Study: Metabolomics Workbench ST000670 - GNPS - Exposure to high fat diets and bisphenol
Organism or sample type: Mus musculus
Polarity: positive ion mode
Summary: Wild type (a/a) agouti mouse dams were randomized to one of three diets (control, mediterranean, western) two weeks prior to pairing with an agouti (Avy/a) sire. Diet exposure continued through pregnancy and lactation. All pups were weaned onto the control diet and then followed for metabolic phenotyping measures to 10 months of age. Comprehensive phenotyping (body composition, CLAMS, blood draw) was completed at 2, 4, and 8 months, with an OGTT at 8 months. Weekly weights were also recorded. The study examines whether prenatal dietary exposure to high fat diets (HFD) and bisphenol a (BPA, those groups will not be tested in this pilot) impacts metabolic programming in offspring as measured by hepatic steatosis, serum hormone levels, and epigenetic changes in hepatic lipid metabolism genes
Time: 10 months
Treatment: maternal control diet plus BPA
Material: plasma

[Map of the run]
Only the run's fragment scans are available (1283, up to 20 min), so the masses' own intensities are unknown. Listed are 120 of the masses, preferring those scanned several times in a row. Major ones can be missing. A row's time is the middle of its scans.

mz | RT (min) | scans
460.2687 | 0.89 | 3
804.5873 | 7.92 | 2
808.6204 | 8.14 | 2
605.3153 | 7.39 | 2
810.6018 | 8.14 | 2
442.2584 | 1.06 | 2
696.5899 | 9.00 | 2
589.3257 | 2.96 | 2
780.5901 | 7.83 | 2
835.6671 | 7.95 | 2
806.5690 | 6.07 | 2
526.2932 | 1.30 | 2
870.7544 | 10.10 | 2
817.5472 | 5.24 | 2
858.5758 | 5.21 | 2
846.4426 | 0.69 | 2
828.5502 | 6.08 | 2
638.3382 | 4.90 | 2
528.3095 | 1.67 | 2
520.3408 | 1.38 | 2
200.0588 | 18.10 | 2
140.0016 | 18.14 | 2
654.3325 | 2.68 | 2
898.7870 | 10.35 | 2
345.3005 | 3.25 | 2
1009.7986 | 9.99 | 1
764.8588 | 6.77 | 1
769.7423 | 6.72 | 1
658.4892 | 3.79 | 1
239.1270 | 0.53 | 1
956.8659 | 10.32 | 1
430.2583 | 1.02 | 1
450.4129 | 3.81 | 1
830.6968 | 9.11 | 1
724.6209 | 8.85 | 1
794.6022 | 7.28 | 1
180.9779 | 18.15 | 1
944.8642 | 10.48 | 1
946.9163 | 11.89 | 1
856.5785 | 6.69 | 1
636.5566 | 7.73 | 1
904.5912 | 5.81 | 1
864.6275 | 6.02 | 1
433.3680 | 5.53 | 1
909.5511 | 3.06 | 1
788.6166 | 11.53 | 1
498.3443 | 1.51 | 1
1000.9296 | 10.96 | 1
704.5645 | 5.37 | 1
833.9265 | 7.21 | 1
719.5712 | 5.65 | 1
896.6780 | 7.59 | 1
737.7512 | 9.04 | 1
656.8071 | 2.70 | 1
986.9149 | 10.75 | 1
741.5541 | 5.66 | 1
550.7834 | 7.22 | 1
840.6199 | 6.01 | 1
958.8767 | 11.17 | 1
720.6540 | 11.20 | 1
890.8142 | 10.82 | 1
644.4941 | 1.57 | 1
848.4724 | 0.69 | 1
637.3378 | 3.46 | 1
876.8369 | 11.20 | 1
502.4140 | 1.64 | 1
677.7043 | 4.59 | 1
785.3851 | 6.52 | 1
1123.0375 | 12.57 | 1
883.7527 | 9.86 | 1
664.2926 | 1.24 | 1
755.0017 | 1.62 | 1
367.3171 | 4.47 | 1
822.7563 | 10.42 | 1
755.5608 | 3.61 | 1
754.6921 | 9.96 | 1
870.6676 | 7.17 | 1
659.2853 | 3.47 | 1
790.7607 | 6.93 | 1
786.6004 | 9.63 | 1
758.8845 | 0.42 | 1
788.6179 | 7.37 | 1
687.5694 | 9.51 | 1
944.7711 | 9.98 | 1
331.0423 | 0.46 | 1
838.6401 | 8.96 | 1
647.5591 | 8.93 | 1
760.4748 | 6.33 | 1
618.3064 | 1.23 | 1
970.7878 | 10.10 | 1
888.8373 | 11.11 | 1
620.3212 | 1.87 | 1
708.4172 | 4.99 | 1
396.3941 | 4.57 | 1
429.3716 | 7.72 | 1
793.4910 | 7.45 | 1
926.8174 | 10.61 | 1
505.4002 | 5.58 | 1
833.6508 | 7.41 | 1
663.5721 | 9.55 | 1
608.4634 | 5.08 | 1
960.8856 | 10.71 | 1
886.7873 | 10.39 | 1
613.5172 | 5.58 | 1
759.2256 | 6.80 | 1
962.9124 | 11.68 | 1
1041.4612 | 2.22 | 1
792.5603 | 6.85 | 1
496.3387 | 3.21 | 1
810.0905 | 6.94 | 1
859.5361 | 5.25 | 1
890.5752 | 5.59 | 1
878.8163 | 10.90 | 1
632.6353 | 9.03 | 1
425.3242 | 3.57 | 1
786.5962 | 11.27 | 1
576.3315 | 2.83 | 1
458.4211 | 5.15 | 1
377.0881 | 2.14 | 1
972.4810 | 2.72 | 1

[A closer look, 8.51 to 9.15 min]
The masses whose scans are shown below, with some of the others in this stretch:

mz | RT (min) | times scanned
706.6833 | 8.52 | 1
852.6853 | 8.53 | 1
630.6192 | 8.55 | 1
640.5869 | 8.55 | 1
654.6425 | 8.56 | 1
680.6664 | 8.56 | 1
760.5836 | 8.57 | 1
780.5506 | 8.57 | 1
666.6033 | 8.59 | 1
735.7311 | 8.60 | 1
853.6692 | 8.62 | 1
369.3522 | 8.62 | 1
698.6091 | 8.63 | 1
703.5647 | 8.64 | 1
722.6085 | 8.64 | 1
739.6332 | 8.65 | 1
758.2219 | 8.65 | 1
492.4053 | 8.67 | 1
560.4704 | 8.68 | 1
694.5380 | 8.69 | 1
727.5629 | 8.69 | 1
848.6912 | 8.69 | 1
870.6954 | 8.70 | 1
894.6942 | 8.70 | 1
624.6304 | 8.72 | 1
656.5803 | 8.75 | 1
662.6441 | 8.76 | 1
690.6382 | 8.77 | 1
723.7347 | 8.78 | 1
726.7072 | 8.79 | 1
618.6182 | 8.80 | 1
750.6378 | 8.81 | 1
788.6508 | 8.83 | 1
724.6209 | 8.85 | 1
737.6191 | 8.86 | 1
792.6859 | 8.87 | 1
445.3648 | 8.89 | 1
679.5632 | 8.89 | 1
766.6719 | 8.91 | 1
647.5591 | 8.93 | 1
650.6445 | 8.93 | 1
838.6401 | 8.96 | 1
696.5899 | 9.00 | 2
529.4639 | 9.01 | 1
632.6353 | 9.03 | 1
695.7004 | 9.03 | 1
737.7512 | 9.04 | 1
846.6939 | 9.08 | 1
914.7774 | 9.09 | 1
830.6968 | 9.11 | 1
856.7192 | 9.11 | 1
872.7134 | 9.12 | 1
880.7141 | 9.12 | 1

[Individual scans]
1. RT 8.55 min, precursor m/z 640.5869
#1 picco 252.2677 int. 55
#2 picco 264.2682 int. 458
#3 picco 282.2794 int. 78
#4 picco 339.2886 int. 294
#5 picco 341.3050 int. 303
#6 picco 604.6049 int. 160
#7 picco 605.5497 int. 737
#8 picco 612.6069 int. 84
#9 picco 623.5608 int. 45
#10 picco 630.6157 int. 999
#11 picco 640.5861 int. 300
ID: Precursor loses H2O + NH3 to 605.5497. Ion formula C39H78NO5+; adduct and structure open. Estimated probability 1.00. Likely class: Glycerolipids.

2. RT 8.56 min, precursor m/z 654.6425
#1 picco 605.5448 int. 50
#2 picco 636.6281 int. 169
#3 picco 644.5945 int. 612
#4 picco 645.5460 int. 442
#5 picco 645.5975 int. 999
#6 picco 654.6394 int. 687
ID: Reads as inorganic or metal-containing ion. Estimated probability 0.80.

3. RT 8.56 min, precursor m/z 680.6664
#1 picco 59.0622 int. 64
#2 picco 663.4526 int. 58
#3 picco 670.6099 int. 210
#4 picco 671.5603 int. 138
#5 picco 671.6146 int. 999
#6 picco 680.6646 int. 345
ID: Reads as inorganic or metal-containing ion. Estimated probability 0.80.

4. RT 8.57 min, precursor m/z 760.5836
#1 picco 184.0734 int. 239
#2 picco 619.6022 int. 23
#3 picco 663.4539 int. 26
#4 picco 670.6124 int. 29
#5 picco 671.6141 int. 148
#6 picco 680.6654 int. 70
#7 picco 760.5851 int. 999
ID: Fragments are those of a phosphatidylcholine. Mass fits PC 34:1, C42H82NO8P, as [M+H]+. Only the total of carbons and double bonds is known.

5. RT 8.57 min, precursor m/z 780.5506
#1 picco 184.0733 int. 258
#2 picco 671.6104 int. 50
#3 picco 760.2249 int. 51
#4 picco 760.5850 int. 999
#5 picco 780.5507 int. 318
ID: Ion formula C42H80NNaO8P+; adduct and structure open. Some main peaks are unassigned, so the spectrum may be mixed.

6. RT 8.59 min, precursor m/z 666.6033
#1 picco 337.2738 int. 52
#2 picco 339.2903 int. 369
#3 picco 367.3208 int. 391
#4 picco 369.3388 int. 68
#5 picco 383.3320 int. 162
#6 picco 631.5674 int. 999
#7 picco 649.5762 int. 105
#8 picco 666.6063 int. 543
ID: DG 18:1_20:1, C41H76O5, [M+NH4]+; diacylglycerol by its class-specific fragments.

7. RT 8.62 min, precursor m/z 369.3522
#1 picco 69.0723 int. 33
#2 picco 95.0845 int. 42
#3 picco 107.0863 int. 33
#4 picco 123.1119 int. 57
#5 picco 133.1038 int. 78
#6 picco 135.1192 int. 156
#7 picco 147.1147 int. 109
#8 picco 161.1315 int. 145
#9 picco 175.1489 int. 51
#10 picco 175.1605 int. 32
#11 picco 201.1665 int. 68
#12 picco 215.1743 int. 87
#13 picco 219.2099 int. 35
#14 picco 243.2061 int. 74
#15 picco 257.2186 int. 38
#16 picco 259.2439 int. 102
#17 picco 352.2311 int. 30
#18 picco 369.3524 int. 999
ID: Ion formula C27H45+; adduct and structure open. Possibly formed in the source.

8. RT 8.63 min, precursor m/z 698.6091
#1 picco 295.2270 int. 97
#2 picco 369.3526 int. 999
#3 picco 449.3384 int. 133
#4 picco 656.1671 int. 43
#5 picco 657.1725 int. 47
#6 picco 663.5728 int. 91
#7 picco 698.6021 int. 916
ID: Tentative formulas, best first: C45H80NO4+ 0.70.

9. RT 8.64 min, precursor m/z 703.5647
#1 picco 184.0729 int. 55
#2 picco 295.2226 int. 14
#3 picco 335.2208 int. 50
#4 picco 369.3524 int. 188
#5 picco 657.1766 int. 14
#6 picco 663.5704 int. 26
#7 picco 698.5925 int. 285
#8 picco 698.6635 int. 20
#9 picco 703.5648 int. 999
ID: Ion formula probably C45H76NaO4+. Estimated probability 0.78. Likely class: Steroids and steroid derivatives.

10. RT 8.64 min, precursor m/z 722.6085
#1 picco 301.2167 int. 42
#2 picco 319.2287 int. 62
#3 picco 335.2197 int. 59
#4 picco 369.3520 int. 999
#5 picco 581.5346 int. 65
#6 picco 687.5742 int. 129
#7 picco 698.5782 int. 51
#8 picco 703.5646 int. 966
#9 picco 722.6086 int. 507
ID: Precursor loses H2O + NH3 to 687.5742. Ion C47H80NO4+, likely [M+NH4]+ of C47H76O4; structure open. Estimated probability 0.85. Likely class: Steroids and steroid derivatives.

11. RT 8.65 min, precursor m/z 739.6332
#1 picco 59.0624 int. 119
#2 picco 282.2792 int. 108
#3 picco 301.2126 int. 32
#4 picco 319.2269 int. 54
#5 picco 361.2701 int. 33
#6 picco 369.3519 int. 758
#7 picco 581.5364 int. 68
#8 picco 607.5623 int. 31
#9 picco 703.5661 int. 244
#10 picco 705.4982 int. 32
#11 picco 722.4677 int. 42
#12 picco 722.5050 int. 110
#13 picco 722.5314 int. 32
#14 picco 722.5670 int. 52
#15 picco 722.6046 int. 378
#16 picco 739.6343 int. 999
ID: Precursor loses NH3 to 722.6046. Ion formula probably C47H83N2O4+. This ion alone may not settle the call. Estimated probability 0.86.

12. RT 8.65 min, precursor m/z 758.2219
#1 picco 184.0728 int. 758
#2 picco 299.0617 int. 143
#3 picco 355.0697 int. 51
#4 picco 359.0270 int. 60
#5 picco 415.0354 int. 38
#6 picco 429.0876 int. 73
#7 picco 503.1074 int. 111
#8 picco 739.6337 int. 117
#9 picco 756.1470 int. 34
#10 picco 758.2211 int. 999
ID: Reads as siloxane background ion. Estimated probability 0.95.

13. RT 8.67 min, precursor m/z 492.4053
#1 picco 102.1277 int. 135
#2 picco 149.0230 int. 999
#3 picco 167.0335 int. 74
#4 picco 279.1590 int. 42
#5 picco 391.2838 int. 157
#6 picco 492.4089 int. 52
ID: Ion C30H54NO4+, likely [M+NH4]+ of C30H50O4; structure open. This scan alone may not settle the call. Estimated probability 0.70.

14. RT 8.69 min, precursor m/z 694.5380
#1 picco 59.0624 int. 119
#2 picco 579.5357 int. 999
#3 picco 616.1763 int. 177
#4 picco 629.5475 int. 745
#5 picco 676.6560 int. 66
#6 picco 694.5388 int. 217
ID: Ion formula probably C37H77NO8P+. This scan alone may not settle the call.

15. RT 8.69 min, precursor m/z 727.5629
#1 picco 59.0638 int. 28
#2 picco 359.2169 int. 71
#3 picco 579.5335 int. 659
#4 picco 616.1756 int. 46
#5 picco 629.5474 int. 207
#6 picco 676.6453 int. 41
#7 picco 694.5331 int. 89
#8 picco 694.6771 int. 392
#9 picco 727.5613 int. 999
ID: Comes out with scan 10, and the two masses fit one molecule, C47H76O4, as [M+NH4]+ there and [M+Na]+ here. So this ion is probably C47H76NaO4+.

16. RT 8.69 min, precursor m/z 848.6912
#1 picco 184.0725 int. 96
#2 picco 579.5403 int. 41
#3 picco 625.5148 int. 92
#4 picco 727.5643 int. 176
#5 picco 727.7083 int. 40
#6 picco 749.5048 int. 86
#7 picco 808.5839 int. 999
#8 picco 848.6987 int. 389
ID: Ion formula probably C49H95NNaO8+. This ion alone may not settle the call. Some main peaks are unassigned, so the spectrum may be mixed.

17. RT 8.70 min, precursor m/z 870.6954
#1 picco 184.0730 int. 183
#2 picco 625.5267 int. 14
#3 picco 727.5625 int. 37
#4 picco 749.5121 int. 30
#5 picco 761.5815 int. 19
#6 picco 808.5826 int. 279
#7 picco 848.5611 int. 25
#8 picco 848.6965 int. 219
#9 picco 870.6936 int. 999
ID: PC 42:2, C50H96NO8P, [M+H]+; phosphatidylcholine by its class-specific fragments. Only the total of carbons and double bonds is known.

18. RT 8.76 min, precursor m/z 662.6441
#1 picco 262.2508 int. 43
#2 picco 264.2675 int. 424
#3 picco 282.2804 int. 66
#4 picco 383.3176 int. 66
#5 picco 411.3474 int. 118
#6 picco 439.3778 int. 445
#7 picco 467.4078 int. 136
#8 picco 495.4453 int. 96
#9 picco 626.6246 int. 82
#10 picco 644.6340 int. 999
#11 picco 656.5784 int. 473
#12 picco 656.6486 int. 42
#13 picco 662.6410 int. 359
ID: ceramide; Cer 18:1;O2/25:1; C43H83NO3; [M+H]+.

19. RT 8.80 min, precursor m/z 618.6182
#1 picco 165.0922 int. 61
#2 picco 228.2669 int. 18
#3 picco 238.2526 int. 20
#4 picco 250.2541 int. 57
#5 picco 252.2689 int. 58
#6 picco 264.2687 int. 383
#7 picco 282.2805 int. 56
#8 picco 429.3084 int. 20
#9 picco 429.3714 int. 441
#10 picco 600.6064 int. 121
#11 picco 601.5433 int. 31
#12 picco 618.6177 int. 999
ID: Cer 18:1;O2/23:0, C41H81NO3, [M+H-H2O]+; ceramide by its class-specific fragments.

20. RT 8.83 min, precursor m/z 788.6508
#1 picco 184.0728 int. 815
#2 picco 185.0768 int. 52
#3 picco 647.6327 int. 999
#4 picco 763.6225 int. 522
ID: Ion formula C45H91NO7P+; adduct and structure open. Estimated probability 0.99. Likely class: Glycerophospholipids.

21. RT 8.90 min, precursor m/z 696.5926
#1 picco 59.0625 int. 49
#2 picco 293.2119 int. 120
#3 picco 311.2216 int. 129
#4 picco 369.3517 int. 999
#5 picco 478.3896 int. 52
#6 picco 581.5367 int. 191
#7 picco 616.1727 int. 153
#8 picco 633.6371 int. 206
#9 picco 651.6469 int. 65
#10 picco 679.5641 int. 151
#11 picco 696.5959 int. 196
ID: Ion C45H78NO4+, likely [M+NH4]+ of C45H74O4; structure open. Estimated probability 0.94. Likely class: Steroids and steroid derivatives.

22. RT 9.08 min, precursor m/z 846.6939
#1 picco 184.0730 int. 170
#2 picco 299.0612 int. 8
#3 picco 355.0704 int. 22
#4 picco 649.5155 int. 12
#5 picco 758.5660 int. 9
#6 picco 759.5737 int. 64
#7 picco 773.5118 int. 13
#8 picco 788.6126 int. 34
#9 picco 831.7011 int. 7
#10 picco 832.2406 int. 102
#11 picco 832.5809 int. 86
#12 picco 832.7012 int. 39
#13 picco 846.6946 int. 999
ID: PC 40:0, C48H96NO8P, [M+H]+; phosphatidylcholine by its class-specific fragments. Sum composition; the individual chains are not resolved.

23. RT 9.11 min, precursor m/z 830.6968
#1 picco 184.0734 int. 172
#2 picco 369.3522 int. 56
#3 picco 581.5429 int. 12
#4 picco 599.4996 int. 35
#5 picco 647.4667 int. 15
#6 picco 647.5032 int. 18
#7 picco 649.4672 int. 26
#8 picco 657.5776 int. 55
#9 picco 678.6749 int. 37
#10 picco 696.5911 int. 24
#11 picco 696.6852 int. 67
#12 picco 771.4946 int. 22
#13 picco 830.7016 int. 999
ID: Level 3: PC O-40:1 | C48H96NO7P | [M+H]+.

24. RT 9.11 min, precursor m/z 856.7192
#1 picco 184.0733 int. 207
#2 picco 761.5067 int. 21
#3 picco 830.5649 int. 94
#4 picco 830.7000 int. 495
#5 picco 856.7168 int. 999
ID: Ion formula probably C50H99NO7P+. This scan alone may not settle the call. Estimated probability 0.67.

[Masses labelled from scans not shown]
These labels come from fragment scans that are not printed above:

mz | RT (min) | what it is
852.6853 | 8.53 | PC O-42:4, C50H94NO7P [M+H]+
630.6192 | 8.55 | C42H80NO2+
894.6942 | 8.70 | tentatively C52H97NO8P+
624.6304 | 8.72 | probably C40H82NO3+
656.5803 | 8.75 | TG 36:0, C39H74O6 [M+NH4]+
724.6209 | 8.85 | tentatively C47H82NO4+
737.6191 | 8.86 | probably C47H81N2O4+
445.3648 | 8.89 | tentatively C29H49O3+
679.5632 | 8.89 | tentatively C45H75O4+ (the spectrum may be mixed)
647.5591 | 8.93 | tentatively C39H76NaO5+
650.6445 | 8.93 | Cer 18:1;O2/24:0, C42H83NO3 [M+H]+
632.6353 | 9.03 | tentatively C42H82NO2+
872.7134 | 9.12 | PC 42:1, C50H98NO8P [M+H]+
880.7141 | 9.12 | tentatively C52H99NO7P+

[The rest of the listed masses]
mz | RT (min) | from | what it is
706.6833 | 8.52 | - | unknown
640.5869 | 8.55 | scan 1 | C39H78NO5+
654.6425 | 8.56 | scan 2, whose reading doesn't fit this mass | unknown
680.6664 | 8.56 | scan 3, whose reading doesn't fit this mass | unknown
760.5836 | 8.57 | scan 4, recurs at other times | PC 34:1, C42H82NO8P [M+H]+ (perhaps background, or a peak's tail)
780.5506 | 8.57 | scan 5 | probably C42H80NNaO8P+ (the spectrum may be mixed)
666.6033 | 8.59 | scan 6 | DG 18:1_20:1, C41H76O5 [M+NH4]+
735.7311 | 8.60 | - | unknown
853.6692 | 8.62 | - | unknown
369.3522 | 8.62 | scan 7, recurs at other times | probably C27H45+ (perhaps background, or a peak's tail)
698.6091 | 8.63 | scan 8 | unknown
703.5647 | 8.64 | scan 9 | tentatively C45H76NaO4+
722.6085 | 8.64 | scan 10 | probably C47H76O4 [M+NH4]+
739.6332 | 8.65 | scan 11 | tentatively C47H83N2O4+
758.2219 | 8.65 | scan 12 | probably a siloxane background ion
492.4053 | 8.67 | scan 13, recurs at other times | probably C30H50O4 [M+NH4]+ (perhaps background, or a peak's tail)
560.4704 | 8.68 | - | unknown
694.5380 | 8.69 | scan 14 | tentatively C37H77NO8P+
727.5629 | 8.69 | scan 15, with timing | probably [M+Na]+ of the molecule that gives 722.6085 (C47H76O4)
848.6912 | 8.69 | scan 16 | tentatively C49H95NNaO8+ (the spectrum may be mixed)
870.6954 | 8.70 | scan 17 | PC 42:2, C50H96NO8P [M+H]+
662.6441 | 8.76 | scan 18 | Cer 18:1;O2/25:1, C43H83NO3 [M+H]+
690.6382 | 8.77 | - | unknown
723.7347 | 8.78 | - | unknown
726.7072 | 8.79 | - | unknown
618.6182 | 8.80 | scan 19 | Cer 18:1;O2/23:0, C41H81NO3 [M+H-H2O]+
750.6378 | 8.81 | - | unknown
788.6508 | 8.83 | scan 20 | C45H91NO7P+
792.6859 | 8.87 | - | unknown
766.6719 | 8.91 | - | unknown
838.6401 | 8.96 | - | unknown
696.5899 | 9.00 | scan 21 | probably C45H74O4 [M+NH4]+
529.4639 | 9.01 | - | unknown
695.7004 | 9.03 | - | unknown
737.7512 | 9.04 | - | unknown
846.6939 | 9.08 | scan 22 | PC 40:0, C48H96NO8P [M+H]+
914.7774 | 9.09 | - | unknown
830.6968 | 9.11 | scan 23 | PC O-40:1, C48H96NO7P [M+H]+
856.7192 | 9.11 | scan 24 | tentatively C50H99NO7P+

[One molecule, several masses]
- At 8.64 min, 2 masses probably come from one molecule, C47H76O4: 722.6085 [M+NH4]+ and 727.5629 [M+Na]+.